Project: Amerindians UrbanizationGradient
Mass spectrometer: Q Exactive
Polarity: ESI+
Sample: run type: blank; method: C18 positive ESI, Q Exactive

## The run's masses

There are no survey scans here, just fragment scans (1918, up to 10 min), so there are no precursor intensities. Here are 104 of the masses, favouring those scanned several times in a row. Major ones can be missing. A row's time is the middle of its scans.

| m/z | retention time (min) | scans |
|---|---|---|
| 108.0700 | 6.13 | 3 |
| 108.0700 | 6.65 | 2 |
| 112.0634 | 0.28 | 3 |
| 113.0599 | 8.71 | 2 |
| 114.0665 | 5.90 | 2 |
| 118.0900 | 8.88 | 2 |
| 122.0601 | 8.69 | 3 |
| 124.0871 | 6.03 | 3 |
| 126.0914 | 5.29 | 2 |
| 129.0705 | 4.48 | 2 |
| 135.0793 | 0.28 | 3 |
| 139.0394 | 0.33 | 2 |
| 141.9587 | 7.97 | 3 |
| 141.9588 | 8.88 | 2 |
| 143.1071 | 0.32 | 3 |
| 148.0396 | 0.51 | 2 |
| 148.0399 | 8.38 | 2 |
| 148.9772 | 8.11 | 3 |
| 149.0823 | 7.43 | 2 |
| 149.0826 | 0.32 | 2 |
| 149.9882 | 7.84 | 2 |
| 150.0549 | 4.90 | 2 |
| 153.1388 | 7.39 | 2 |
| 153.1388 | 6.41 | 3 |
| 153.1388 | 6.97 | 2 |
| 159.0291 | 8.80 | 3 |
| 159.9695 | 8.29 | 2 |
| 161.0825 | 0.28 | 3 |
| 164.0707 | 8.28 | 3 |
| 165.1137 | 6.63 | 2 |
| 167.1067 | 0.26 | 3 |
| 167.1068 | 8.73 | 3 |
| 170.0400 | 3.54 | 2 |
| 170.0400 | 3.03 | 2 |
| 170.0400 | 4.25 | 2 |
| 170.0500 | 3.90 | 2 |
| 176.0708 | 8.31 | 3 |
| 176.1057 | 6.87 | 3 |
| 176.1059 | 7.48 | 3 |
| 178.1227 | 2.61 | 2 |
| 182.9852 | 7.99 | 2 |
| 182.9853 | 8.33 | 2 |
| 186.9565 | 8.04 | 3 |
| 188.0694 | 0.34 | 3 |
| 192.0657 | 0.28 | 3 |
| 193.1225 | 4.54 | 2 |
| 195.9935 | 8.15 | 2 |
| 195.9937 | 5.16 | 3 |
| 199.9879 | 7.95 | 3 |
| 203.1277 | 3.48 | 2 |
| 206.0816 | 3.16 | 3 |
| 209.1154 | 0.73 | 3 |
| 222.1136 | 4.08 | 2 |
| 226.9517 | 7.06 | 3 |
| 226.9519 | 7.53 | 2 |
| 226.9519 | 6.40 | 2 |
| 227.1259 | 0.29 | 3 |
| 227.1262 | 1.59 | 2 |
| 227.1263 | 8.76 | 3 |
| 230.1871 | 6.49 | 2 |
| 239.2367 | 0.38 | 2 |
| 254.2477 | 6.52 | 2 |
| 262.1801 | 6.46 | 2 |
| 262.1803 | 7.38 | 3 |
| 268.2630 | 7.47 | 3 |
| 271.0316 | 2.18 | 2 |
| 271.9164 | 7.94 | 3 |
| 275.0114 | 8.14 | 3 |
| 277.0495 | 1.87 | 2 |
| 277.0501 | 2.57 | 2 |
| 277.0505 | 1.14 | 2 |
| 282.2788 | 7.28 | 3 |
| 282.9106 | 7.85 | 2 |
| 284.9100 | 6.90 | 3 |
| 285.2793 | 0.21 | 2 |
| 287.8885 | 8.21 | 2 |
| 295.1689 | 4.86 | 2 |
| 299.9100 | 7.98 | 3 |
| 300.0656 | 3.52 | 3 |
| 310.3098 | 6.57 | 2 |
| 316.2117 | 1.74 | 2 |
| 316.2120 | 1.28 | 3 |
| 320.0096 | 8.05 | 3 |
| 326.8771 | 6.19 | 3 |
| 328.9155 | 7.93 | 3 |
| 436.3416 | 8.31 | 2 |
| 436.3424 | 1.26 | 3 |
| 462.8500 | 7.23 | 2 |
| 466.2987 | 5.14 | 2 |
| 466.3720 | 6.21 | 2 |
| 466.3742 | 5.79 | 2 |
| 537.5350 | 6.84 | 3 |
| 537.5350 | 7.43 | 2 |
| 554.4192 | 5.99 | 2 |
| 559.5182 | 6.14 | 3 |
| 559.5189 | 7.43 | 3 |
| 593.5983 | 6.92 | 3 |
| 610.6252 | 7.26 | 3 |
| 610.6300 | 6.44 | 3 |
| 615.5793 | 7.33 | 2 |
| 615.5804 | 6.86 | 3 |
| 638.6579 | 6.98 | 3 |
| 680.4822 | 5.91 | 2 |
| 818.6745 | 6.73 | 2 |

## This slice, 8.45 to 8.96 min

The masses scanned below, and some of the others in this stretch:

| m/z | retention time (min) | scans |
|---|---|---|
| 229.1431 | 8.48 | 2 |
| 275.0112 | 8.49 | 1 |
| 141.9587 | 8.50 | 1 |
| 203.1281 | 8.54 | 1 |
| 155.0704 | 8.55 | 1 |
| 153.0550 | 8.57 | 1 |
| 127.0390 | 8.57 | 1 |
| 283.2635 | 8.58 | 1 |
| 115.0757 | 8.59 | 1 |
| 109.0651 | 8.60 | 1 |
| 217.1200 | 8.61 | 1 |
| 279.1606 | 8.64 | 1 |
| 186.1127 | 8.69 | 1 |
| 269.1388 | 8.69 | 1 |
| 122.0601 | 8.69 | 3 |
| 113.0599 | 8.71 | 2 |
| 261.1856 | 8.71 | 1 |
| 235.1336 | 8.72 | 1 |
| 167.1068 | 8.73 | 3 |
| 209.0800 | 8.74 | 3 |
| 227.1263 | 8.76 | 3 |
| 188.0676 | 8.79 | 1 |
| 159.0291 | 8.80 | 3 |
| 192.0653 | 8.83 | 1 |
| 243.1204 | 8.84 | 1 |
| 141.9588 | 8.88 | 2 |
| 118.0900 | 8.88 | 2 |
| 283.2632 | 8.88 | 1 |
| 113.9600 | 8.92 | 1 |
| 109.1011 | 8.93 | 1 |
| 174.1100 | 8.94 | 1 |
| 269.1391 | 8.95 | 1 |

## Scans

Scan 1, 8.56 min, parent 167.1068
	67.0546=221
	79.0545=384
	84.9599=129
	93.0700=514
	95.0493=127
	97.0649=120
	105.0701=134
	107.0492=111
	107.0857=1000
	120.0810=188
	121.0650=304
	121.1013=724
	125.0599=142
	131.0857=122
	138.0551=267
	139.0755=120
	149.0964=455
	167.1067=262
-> Level 4: C10H15O2+.
Peak assignments: m/z 67.0546 C5H7+; m/z 79.0545 C6H7+; m/z 93.0700 C7H9+; m/z 95.0493 C6H7O+; m/z 97.0649 C6H9O+; m/z 105.0701 C8H9+; m/z 107.0492 C7H7O+; m/z 107.0857 C8H11+; m/z 121.0650 C8H9O+; m/z 121.1013 C9H13+; m/z 125.0599 C7H9O2+; m/z 131.0857 C10H11+; m/z 139.0755 C8H11O2+; m/z 149.0964 C10H13O+; m/z 167.1067 C10H15O2+ precursor

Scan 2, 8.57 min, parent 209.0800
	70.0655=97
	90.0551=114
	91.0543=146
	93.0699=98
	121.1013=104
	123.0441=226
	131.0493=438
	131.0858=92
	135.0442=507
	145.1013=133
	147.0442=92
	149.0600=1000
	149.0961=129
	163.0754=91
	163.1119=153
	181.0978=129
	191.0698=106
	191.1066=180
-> Ion formula C11H13O4+; adduct and structure open. (p = 0.92).
Peak assignments: m/z 91.0543 C7H7+; m/z 93.0699 C7H9+; m/z 121.1013 C9H13+; m/z 123.0441 C7H7O2+; m/z 131.0493 C9H7O+; m/z 131.0858 C10H11+; m/z 135.0442 C8H7O2+; m/z 147.0442 C9H7O2+; m/z 149.0600 C9H9O2+; m/z 163.0754 C10H11O2+; m/z 191.0698 C11H11O3+

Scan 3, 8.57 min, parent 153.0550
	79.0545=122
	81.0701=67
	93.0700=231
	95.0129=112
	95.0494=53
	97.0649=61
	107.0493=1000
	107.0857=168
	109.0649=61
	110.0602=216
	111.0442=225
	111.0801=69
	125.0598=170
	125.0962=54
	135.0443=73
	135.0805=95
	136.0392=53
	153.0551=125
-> Ion formula C8H9O3+; adduct and structure open. (p = 1.00).
Peak assignments: m/z 79.0545 C6H7+; m/z 81.0701 C6H9+; m/z 95.0129 C5H3O2+; m/z 95.0494 C6H7O+; m/z 97.0649 C6H9O+; m/z 107.0493 C7H7O+; m/z 109.0649 C7H9O+; m/z 111.0442 C6H7O2+; m/z 125.0598 C7H9O2+; m/z 135.0443 C8H7O2+; m/z 153.0551 C8H9O3+ precursor

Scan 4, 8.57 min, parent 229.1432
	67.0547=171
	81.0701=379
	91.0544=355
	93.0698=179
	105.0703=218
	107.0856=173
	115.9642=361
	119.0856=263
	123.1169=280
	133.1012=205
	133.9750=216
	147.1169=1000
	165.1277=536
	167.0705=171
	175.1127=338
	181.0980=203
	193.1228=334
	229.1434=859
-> Ion C12H21O4+, likely [M+H]+ of C12H20O4; structure open. (p = 0.98).
Peak assignments: m/z 67.0547 C5H7+; m/z 81.0701 C6H9+; m/z 91.0544 C7H7+; m/z 93.0698 C7H9+; m/z 105.0703 C8H9+; m/z 107.0856 C8H11+; m/z 119.0856 C9H11+; m/z 123.1169 C9H15+; m/z 133.1012 C10H13+; m/z 147.1169 C11H15+; m/z 165.1277 C11H17O+; m/z 167.0705 C9H11O3+; m/z 175.1127 C12H15O+; m/z 193.1228 C12H17O2+; m/z 229.1434 C12H21O4+ precursor

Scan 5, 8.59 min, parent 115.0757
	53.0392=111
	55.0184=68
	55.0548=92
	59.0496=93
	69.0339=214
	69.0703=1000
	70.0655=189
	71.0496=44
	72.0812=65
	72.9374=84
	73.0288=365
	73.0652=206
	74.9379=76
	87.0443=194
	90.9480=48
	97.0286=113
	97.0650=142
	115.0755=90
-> C6H11O2+ fits the precursor's mass; [M+H]+ of C6H10O2. Structure not assigned.
Peak assignments: m/z 53.0392 C4H5+; m/z 55.0184 C3H3O+; m/z 55.0548 C4H7+; m/z 59.0496 C3H7O+; m/z 69.0339 C4H5O+; m/z 69.0703 C5H9+; m/z 71.0496 C4H7O+; m/z 73.0288 C3H5O2+; m/z 73.0652 C4H9O+; m/z 87.0443 C4H7O2+; m/z 97.0650 C6H9O+; m/z 115.0755 C6H11O2+ precursor

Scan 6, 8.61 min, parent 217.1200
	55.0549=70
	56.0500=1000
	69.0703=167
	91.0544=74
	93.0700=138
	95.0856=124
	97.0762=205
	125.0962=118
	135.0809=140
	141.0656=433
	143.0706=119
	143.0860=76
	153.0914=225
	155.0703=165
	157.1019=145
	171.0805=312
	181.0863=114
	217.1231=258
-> Best ion formula, uncertain: C14H17O2+. Much of the strong signal is not assigned to this ion.

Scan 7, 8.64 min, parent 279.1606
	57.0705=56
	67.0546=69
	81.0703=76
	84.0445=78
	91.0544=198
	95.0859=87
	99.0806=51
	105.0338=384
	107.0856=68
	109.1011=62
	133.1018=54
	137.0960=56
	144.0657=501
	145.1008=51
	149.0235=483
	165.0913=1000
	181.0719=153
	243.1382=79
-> Ion C16H23O4+, likely [M+H]+ of C16H22O4; structure open. (p = 0.96).
Chance of each structure for C16H22O4 [M+H]+: alpha-Cehc, Cc1c(C)c2c(c(C)c1O)CCC(C)(CCC(=O)O)O2, p=0.12; alpha-tocopheronolactone, Cc1c(C)c(O)c(CCC2(C)CCC(=O)O2)c(C)c1O, p=0.12; other, p=0.76
Peak assignments: m/z 57.0705 C4H9+; m/z 67.0546 C5H7+; m/z 81.0703 C6H9+; m/z 91.0544 C7H7+; m/z 95.0859 C7H11+; m/z 99.0806 C6H11O+; m/z 105.0338 C7H5O+; m/z 107.0856 C8H11+; m/z 109.1011 C8H13+; m/z 133.1018 C10H13+; m/z 137.0960 C9H13O+; m/z 145.1008 C11H13+; m/z 149.0235 C8H5O3+; m/z 165.0913 C10H13O2+; m/z 243.1382 C16H19O2+

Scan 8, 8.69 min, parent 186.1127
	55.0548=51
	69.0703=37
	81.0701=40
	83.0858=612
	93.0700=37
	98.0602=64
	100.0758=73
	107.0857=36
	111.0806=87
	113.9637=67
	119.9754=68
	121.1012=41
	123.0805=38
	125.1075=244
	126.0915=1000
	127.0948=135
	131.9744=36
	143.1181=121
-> Ion formula C9H16NO3+; adduct and structure open. (p = 0.99).
Peak assignments: m/z 55.0548 C4H7+; m/z 83.0858 C6H11+; m/z 98.0602 C5H8NO+; m/z 100.0758 C5H10NO+; m/z 111.0806 C7H11O+; m/z 126.0915 C7H12NO+

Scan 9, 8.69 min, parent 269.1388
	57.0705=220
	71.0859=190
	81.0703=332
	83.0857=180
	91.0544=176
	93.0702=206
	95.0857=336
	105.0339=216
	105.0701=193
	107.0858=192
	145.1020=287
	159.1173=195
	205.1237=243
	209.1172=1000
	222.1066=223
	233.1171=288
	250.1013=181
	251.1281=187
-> Ion formula C14H21O5+; adduct and structure open. (p = 0.91).
Peak assignments: m/z 57.0705 C4H9+; m/z 71.0859 C5H11+; m/z 81.0703 C6H9+; m/z 83.0857 C6H11+; m/z 91.0544 C7H7+; m/z 93.0702 C7H9+; m/z 95.0857 C7H11+; m/z 105.0339 C7H5O+; m/z 105.0701 C8H9+; m/z 107.0858 C8H11+; m/z 145.1020 C11H13+; m/z 159.1173 C12H15+; m/z 209.1172 C12H17O3+; m/z 233.1171 C14H17O3+; m/z 251.1281 C14H19O4+

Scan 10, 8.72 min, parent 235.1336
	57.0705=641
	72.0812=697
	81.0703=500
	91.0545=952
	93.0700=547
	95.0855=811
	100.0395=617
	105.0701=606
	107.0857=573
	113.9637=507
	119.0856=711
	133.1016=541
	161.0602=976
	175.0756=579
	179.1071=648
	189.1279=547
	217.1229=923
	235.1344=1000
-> Ion formula C14H19O3+; adduct and structure open. (p = 0.99).
Peak assignments: m/z 57.0705 C4H9+; m/z 81.0703 C6H9+; m/z 91.0545 C7H7+; m/z 93.0700 C7H9+; m/z 95.0855 C7H11+; m/z 105.0701 C8H9+; m/z 107.0857 C8H11+; m/z 119.0856 C9H11+; m/z 133.1016 C10H13+; m/z 161.0602 C10H9O2+; m/z 175.0756 C11H11O2+; m/z 179.1071 C11H15O2+; m/z 189.1279 C13H17O+; m/z 217.1229 C14H17O2+; m/z 235.1344 C14H19O3+ precursor

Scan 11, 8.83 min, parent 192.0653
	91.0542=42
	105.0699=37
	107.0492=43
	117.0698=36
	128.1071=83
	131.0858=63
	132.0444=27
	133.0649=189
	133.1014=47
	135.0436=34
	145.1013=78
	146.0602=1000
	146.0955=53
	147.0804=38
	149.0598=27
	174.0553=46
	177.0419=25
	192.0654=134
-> Ion C10H10NO3+, likely [M+H]+ of C10H9NO3; structure open. (p = 0.96).
Chance of each structure for C10H9NO3 [M+H]+: 5-hydroxyindole-3-acetic acid, O=C(O)Cc1c[nH]c2ccc(O)cc12, p=0.11; (2-oxo-2,3-dihydro-1H-indol-3-yl)acetic acid, O=C(O)CC1C(O)=Nc2ccccc21, p=0.04; other, p=0.85
Peak assignments: m/z 91.0542 C7H7+; m/z 107.0492 C7H7O+; m/z 133.0649 C9H9O+; m/z 146.0602 C9H8NO+; m/z 174.0553 C10H8NO2+; m/z 192.0654 C10H10NO3+ precursor

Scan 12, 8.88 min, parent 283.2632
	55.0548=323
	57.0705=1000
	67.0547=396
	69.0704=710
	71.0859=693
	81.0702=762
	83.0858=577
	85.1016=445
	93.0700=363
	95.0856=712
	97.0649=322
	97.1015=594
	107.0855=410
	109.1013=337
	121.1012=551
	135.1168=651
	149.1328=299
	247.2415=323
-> [M+H]+ of C18H34O2. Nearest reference: FA 18:1; the fit is partial.
Peak assignments: m/z 55.0548 C4H7+; m/z 57.0705 C4H9+; m/z 67.0547 C5H7+; m/z 69.0704 C5H9+; m/z 71.0859 C5H11+; m/z 81.0702 C6H9+; m/z 83.0858 C6H11+; m/z 85.1016 C6H13+; m/z 93.0700 C7H9+; m/z 95.0856 C7H11+; m/z 97.0649 C6H9O+; m/z 97.1015 C7H13+; m/z 107.0855 C8H11+; m/z 109.1013 C8H13+; m/z 121.1012 C9H13+; m/z 135.1168 C10H15+; m/z 149.1328 C11H17+; m/z 247.2415 C18H31+

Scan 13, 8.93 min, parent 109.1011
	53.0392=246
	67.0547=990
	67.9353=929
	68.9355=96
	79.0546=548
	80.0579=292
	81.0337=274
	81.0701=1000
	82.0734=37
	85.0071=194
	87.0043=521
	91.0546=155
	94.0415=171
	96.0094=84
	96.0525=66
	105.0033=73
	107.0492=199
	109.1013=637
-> Ion formula C8H13+; adduct and structure open. (p = 0.98).
Chance of each structure for C8H12 [M+H]+: 4-Vinylcyclohexene, C=CC1CC=CCC1, p=0.06; 1,3-Octadiene, C1=CCCCCC=C1, p=0.04; other, p=0.90
Peak assignments: m/z 53.0392 C4H5+; m/z 67.0547 C5H7+; m/z 79.0546 C6H7+; m/z 81.0701 C6H9+; m/z 109.1013 C8H13+ precursor

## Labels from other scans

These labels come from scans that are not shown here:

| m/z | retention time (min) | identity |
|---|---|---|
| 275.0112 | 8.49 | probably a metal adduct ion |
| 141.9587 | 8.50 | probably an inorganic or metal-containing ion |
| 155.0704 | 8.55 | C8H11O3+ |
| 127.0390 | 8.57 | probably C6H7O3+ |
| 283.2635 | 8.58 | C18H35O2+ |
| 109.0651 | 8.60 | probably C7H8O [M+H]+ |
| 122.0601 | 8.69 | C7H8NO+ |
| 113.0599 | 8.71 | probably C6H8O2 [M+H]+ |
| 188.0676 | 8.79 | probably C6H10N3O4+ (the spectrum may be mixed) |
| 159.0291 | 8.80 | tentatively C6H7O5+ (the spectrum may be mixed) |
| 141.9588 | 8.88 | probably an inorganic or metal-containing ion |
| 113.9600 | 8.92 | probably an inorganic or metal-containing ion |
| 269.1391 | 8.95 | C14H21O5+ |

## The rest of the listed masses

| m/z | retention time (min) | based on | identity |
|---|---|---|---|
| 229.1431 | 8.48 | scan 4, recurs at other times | probably C12H20O4 [M+H]+ (perhaps background, or a peak's tail) |
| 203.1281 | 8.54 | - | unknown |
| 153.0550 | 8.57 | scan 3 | C8H9O3+ |
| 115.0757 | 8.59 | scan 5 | probably C6H10O2 [M+H]+ |
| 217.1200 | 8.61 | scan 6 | tentatively C14H17O2+ (the spectrum may be mixed) |
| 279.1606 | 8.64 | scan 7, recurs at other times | probably C16H22O4 [M+H]+ (perhaps background, or a peak's tail) |
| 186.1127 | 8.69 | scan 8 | C9H16NO3+ |
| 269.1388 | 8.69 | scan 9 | C14H21O5+ |
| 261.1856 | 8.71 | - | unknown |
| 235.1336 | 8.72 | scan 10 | C14H19O3+ |
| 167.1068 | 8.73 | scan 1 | C10H15O2+ |
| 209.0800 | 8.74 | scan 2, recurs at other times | C11H13O4+ (perhaps background, or a peak's tail) |
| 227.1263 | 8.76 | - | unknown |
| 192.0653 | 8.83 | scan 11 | probably C10H9NO3 [M+H]+ |
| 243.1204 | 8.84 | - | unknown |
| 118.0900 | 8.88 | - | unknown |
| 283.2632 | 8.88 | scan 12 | tentatively FA 18:1 or an isomer, C18H34O2 [M+H]+ |
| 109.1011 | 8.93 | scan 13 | C8H13+ |
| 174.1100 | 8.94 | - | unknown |